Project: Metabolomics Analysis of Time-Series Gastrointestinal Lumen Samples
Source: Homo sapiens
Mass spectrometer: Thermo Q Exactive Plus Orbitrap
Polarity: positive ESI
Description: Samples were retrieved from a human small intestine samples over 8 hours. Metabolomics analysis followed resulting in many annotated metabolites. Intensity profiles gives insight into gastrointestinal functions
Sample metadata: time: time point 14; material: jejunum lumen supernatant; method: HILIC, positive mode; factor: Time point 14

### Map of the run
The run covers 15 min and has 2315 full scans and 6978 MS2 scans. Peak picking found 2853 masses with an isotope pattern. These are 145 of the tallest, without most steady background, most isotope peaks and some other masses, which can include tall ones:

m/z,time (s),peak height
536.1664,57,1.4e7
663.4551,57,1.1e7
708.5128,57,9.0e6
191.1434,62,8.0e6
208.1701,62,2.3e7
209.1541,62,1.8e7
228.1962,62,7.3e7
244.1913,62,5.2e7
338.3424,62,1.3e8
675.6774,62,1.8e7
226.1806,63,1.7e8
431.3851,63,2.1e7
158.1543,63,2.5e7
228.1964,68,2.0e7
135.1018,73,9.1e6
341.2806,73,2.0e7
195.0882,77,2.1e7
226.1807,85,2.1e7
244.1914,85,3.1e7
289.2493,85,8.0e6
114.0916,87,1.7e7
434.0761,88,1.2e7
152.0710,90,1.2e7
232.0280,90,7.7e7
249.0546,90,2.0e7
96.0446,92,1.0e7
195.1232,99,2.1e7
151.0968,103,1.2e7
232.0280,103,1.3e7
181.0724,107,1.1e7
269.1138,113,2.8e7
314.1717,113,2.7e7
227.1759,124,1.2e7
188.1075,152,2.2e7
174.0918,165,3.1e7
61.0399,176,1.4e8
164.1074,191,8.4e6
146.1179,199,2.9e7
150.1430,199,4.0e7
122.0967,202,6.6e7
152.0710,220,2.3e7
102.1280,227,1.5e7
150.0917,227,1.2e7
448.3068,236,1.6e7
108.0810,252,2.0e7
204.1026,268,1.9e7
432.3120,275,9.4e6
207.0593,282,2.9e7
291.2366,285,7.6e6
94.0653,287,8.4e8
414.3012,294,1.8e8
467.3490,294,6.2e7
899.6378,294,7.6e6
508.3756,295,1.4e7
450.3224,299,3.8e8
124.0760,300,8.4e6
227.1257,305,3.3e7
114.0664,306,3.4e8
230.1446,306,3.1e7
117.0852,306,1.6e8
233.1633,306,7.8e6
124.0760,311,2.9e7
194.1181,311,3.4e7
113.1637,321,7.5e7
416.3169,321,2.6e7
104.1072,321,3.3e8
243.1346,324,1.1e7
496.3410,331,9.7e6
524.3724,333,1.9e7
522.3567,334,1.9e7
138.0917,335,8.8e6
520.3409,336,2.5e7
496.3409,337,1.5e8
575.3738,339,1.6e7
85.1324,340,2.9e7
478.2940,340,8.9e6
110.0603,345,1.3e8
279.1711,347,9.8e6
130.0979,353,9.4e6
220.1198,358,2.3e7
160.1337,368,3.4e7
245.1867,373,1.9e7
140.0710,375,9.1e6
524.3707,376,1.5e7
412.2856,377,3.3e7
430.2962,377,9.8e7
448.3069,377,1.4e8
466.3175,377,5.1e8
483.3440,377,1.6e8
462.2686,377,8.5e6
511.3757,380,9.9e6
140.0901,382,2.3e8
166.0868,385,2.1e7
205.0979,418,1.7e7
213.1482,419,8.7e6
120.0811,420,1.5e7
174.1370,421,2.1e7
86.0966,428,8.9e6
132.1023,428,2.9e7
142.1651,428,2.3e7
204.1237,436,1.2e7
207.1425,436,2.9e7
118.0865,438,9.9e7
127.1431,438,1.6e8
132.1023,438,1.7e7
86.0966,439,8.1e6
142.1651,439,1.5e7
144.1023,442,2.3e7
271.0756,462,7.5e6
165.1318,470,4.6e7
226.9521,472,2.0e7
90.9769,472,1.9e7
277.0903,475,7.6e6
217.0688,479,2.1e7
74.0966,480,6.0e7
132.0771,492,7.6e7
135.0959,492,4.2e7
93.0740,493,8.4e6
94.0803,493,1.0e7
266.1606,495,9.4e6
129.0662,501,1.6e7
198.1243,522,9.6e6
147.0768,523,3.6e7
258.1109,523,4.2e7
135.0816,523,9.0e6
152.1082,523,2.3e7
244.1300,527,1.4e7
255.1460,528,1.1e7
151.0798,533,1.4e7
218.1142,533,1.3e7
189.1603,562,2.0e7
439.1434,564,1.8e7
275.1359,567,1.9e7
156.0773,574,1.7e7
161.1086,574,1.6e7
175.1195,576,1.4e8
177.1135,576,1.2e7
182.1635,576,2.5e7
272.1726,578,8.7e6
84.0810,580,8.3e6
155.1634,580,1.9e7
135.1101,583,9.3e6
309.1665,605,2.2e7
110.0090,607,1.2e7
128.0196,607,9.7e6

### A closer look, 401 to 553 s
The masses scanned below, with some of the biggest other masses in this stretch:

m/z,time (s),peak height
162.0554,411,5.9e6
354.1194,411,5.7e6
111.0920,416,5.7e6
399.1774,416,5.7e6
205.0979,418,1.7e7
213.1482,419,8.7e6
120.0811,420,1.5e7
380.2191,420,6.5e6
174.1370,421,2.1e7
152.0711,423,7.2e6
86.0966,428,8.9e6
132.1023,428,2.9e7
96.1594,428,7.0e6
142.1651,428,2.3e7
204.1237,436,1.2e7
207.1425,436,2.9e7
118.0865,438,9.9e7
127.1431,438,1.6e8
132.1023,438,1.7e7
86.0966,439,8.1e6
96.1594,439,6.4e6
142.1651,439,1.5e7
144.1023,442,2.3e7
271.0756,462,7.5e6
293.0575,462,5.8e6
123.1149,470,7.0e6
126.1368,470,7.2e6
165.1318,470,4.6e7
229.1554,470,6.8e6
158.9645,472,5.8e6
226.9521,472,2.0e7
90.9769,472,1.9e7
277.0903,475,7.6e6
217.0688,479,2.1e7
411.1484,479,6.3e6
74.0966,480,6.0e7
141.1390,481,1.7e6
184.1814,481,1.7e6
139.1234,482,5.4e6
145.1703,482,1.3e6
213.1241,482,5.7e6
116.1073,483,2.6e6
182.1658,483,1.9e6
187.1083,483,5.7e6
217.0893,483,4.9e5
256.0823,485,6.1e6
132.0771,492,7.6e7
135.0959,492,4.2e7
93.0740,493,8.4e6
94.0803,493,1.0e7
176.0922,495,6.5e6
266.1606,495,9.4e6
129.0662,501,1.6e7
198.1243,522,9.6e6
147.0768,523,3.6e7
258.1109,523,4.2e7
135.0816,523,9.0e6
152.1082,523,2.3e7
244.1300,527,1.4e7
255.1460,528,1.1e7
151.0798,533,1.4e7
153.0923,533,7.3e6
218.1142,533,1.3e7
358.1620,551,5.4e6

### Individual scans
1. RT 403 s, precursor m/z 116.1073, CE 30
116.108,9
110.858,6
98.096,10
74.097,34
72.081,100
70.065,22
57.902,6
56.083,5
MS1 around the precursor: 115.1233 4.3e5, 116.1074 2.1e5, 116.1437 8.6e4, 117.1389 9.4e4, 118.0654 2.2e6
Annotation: The ion is C6H14NO+.
Peaks: 70.065: C4H8N+ loss of C2H6O; 72.081: C4H10N+ loss of C2H4O; 74.097: C4H12N+ loss of C2H2O; 98.096: C6H12N+ loss of H2O; 116.108: C6H14NO+ (precursor)

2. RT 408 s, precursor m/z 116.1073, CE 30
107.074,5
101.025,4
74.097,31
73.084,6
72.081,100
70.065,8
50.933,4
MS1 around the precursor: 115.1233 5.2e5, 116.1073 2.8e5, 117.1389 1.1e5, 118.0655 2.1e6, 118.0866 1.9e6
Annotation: The ion is C6H14NO+.
Peaks: 70.065: C4H8N+ loss of C2H6O; 72.081: C4H10N+ loss of C2H4O; 74.097: C4H12N+ loss of C2H2O

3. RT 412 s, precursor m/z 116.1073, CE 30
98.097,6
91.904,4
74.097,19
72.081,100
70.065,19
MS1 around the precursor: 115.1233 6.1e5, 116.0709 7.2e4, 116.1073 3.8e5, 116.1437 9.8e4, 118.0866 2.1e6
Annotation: The ion is C6H14NO+.
Peaks: 70.065: C4H8N+ loss of C2H6O; 72.081: C4H10N+ loss of C2H4O; 74.097: C4H12N+ loss of C2H2O; 98.097: C6H12N+ loss of H2O

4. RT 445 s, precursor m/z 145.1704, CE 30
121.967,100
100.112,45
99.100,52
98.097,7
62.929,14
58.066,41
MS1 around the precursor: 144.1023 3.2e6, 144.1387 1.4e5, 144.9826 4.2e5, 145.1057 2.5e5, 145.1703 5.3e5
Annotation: Tentative composition C8H21N2+. Much of the strong signal is not assigned to this ion. The spectrum may be mixed.

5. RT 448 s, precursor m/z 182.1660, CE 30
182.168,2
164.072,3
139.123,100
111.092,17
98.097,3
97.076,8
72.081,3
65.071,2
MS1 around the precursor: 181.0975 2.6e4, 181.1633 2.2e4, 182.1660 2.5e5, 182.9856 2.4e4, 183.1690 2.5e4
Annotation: Likely formula C10H19N3 ([M+H]+, ion C10H20N3+).
Peaks: 97.076: C5H9N2+ loss of C5H11N; 111.092: C6H11N2+ loss of C4H9N; 139.123: C8H15N2+ loss of C2H5N

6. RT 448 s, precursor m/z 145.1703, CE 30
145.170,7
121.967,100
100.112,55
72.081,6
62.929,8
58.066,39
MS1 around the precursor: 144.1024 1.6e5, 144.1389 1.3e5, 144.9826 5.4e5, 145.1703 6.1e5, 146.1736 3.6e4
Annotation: Tentative composition C8H21N2+. Much of the strong signal is not assigned to this ion.

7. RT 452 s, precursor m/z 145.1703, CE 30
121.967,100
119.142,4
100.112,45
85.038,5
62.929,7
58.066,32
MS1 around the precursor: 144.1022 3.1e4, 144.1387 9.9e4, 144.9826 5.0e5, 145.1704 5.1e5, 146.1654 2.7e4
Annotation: Likely formula C8H20N2 ([M+H]+, ion C8H21N2+). Much of the strong signal is not assigned to this ion.

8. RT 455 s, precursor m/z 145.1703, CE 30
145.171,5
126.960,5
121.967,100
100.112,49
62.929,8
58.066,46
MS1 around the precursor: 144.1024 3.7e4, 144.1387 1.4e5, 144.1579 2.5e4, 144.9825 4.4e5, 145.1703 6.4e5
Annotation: Tentative composition C8H21N2+. Much of the strong signal is not assigned to this ion.

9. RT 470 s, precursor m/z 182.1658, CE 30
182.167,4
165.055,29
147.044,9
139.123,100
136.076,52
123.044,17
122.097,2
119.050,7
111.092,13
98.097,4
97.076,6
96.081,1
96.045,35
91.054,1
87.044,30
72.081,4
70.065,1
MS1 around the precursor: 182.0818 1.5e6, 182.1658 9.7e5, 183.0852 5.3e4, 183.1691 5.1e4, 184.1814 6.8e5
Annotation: The ion is C10H20N3+. A better scan would help confirm this. The spectrum may be mixed.

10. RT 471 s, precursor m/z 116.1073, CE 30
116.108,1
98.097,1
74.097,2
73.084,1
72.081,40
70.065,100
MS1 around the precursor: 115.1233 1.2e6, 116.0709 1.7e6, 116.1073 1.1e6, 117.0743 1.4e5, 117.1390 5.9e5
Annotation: The ion is C6H14NO+.
Peaks: 70.065: C4H8N+ loss of C2H6O; 72.081: C4H10N+ loss of C2H4O; 116.108: C6H14NO+ (precursor)

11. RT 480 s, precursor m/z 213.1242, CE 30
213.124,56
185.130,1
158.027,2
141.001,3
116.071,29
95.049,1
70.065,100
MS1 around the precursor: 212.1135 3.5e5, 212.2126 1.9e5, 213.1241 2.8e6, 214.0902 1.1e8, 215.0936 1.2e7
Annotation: [M+H]+ of C10H16N2O3; a weak lead is Pro-Pro, O=C(O)C1CCCN1C(=O)C1CCCN1 or something close to it. Likely class: Carboxylic acids and derivatives.
Peaks: 70.065: C4H8N+; 116.071: C5H10NO2+ loss of C5H7NO; 213.124: C10H17N2O3+ (precursor)

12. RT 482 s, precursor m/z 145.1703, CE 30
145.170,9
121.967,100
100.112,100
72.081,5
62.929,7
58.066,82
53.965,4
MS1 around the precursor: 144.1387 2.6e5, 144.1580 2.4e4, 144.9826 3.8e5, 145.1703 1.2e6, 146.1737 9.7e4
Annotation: Likely formula C8H20N2 ([M+H]+, ion C8H21N2+). Likely class: Organonitrogen compounds.
Structure candidates for C8H20N2 [M+H]+, most likely first: 1-N,1-N,3-N,3-N-tetramethylbutane-1,3-diamine, CC(CCN(C)C)N(C)C, p=0.12; 1-N,3-N-diethylbutane-1,3-diamine, CCNCCC(C)NCC, p=0.03; something else, p=0.85
Peaks: 58.066: C3H8N+ loss of C5H13N; 72.081: C4H10N+ loss of C4H11N; 100.112: C6H14N+ loss of C2H7N; 145.170: C8H21N2+ (precursor)

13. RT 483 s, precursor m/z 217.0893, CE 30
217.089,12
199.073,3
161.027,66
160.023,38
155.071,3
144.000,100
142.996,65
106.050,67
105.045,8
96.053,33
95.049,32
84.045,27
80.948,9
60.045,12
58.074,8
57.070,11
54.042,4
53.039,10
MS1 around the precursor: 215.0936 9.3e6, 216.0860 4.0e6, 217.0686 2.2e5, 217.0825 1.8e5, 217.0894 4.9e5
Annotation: Reads as magnesium adduct ion (MgC4H16N3O4Na+).

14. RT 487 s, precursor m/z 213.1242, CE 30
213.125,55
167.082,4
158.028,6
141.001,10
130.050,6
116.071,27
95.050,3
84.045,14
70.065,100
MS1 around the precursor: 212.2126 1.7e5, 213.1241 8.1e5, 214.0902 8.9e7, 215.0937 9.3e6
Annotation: [M+H]+ of C10H16N2O3; a weak lead is Pro-Pro, O=C(O)C1CCCN1C(=O)C1CCCN1 or something close to it. Likely class: Carboxylic acids and derivatives.
Peaks: 70.065: C4H8N+; 84.045: C4H6NO+; 116.071: C5H10NO2+ loss of C5H7NO; 130.050: C5H8NO3+ loss of C5H9N; 213.125: C10H17N2O3+ (precursor)

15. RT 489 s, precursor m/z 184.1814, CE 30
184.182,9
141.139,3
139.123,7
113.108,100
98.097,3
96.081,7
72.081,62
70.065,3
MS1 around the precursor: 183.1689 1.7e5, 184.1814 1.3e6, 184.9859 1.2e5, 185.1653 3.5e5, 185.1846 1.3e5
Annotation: The ion is C10H22N3+.
Peaks: 72.081: C4H10N+; 96.081: C6H10N+ loss of C4H12N2; 113.108: C6H13N2+ loss of C4H9N; 139.123: C8H15N2+ loss of C2H7N; 184.182: C10H22N3+ (precursor)

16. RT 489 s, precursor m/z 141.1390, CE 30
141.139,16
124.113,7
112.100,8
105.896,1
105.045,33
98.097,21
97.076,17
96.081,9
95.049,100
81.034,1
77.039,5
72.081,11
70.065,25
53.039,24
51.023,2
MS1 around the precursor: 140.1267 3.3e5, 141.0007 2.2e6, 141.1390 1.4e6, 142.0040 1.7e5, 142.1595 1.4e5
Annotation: Likely formula C8H16N2 ([M+H]+, ion C8H17N2+). Much of the strong signal is not assigned to this ion. The spectrum may be mixed.

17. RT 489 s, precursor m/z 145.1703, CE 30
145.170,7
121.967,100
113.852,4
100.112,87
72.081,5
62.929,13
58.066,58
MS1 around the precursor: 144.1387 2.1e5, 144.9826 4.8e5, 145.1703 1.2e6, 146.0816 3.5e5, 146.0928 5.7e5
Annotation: Likely formula C8H20N2 ([M+H]+, ion C8H21N2+). Likely class: Organonitrogen compounds.
Structure candidates for C8H20N2 [M+H]+, most likely first: 1-N,1-N,3-N,3-N-tetramethylbutane-1,3-diamine, CC(CCN(C)C)N(C)C, p=0.12; 1-N,3-N-diethylbutane-1,3-diamine, CCNCCC(C)NCC, p=0.03; something else, p=0.85
Peaks: 58.066: C3H8N+ loss of C5H13N; 72.081: C4H10N+ loss of C4H11N; 100.112: C6H14N+ loss of C2H7N; 145.170: C8H21N2+ (precursor)

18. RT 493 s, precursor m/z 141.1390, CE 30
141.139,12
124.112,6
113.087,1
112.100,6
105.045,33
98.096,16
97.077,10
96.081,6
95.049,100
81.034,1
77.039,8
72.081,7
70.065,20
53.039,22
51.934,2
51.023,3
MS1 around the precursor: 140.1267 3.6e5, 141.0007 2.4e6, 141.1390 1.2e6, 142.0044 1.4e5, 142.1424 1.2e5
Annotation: Likely formula C8H16N2 ([M+H]+, ion C8H17N2+). Much of the strong signal is not assigned to this ion. The spectrum may be mixed.

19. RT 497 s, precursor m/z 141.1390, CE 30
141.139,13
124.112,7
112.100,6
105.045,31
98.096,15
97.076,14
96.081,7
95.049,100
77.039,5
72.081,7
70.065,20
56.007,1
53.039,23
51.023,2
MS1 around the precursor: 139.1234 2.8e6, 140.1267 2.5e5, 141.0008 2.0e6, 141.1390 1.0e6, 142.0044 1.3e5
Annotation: Likely formula C8H16N2 ([M+H]+, ion C8H17N2+). Much of the strong signal is not assigned to this ion. The spectrum may be mixed.

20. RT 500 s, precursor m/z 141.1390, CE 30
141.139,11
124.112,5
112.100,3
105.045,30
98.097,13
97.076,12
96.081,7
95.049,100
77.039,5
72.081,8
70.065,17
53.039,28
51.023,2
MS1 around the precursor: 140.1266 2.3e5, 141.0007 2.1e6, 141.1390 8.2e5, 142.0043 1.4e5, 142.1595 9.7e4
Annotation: Likely formula C8H16N2 ([M+H]+, ion C8H17N2+). Much of the strong signal is not assigned to this ion. The spectrum may be mixed.

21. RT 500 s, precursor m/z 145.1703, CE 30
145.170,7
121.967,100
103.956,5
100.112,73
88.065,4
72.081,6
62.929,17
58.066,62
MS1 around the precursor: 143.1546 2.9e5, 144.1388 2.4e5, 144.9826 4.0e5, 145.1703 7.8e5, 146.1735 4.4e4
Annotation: Likely formula C8H20N2 ([M+H]+, ion C8H21N2+). Likely class: Organonitrogen compounds.
Structure candidates for C8H20N2 [M+H]+, most likely first: 1-N,1-N,3-N,3-N-tetramethylbutane-1,3-diamine, CC(CCN(C)C)N(C)C, p=0.12; 1-N,3-N-diethylbutane-1,3-diamine, CCNCCC(C)NCC, p=0.03; something else, p=0.85
Peaks: 58.066: C3H8N+ loss of C5H13N; 72.081: C4H10N+ loss of C4H11N; 100.112: C6H14N+ loss of C2H7N; 145.170: C8H21N2+ (precursor)

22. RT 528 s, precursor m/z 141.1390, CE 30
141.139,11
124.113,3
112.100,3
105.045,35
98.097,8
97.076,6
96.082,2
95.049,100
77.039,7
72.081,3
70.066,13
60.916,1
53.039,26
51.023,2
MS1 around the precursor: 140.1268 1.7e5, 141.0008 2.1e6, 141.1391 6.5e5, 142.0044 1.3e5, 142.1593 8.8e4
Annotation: Likely formula C8H16N2 ([M+H]+, ion C8H17N2+). Much of the strong signal is not assigned to this ion. The spectrum may be mixed.

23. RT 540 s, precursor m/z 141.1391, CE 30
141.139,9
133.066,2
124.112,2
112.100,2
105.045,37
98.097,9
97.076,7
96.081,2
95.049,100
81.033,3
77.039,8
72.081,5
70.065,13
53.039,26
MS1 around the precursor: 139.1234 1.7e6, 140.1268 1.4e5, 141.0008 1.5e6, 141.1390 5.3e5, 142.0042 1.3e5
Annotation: Likely formula C8H16N2 ([M+H]+, ion C8H17N2+). Much of the strong signal is not assigned to this ion. The spectrum may be mixed.

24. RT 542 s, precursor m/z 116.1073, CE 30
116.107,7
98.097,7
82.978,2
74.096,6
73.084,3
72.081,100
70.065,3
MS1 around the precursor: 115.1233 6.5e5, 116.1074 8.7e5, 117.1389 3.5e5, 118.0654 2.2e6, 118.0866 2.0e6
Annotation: The ion is C6H14NO+.
Peaks: 72.081: C4H10N+ loss of C2H4O; 74.096: C4H12N+ loss of C2H2O; 98.097: C6H12N+ loss of H2O; 116.107: C6H14NO+ (precursor)

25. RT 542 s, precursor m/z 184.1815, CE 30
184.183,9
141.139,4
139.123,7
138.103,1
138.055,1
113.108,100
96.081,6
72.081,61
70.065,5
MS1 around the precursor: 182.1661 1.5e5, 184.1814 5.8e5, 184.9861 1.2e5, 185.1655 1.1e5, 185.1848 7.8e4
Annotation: The ion is C10H22N3+.
Peaks: 70.065: C4H8N+; 72.081: C4H10N+; 96.081: C6H10N+ loss of C4H12N2; 113.108: C6H13N2+ loss of C4H9N; 139.123: C8H15N2+ loss of C2H7N; 184.183: C10H22N3+ (precursor)

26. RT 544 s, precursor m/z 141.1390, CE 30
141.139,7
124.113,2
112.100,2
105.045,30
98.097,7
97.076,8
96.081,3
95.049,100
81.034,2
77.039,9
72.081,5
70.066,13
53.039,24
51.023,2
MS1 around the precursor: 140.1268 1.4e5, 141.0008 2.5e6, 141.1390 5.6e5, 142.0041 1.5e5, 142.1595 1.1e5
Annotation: Likely formula C8H16N2 ([M+H]+, ion C8H17N2+). Much of the strong signal is not assigned to this ion. The spectrum may be mixed.

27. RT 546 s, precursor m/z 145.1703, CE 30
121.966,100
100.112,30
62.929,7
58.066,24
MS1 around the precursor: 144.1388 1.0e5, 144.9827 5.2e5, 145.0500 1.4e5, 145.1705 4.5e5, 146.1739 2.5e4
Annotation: Tentative composition C8H21N2+. Much of the strong signal is not assigned to this ion. The spectrum may be mixed.

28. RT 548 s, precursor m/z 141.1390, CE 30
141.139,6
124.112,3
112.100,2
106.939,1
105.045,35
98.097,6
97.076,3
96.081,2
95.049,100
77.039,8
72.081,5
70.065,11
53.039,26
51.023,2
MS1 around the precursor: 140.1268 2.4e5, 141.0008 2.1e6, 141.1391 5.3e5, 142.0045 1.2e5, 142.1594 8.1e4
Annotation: Likely formula C8H16N2 ([M+H]+, ion C8H17N2+). Much of the strong signal is not assigned to this ion. The spectrum may be mixed.

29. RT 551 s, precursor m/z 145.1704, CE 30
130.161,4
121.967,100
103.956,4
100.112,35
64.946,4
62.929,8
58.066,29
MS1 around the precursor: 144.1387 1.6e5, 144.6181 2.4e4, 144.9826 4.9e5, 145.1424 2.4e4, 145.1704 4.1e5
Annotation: Tentative composition C8H21N2+. Much of the strong signal is not assigned to this ion. The spectrum may be mixed.

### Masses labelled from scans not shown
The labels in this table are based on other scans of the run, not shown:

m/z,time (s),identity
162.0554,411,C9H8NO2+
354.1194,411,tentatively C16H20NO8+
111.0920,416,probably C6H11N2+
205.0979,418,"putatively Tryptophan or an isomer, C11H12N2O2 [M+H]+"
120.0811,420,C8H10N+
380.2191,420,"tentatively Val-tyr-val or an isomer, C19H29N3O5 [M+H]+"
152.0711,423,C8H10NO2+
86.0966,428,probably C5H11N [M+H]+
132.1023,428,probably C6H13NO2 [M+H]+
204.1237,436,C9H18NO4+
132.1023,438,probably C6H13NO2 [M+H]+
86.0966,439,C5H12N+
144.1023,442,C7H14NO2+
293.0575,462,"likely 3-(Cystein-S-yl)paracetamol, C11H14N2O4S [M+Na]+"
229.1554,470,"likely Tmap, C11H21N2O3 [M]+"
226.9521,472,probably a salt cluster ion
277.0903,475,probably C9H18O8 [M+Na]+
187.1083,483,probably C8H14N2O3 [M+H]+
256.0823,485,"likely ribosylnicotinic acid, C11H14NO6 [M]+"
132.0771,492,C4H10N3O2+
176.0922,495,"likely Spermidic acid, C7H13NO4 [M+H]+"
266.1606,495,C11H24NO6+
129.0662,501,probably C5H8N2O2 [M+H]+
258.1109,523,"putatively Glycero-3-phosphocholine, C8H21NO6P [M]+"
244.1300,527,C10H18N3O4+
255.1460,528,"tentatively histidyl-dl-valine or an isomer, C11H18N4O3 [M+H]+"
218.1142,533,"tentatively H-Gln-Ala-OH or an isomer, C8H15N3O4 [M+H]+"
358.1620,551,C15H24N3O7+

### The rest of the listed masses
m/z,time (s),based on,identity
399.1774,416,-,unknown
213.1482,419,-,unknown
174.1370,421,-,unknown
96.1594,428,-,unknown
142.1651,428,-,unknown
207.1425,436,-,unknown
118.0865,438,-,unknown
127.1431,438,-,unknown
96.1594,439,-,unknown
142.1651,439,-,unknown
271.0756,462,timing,probably [M+H]+ of the molecule that gives 293.0575 (likely 3-(Cystein-S-yl)paracetamol)
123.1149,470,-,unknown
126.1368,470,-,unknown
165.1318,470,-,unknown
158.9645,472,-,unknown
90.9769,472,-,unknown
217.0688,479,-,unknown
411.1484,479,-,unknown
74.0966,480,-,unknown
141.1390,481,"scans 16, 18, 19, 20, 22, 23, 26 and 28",probably C8H16N2 [M+H]+ (the spectrum may be mixed)
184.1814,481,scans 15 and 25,C10H22N3+
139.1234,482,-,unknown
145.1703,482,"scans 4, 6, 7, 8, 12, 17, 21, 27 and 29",probably C8H20N2 [M+H]+ (the spectrum may be mixed)
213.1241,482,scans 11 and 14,"tentatively Pro-Pro or an isomer, C10H16N2O3 [M+H]+"
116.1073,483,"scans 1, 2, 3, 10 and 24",C6H14NO+
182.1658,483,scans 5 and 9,probably C10H19N3 [M+H]+
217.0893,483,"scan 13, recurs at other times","probably a magnesium adduct ion (perhaps background, or a peak's tail)"
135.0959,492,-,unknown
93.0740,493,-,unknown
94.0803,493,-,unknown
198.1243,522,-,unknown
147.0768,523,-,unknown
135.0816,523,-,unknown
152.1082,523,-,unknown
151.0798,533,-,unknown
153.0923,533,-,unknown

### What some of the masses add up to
- At 462 s, 2 masses probably come from one molecule, likely 3-(Cystein-S-yl)paracetamol (C11H14N2O4S): 293.0575 [M+Na]+ and 271.0756 [M+H]+.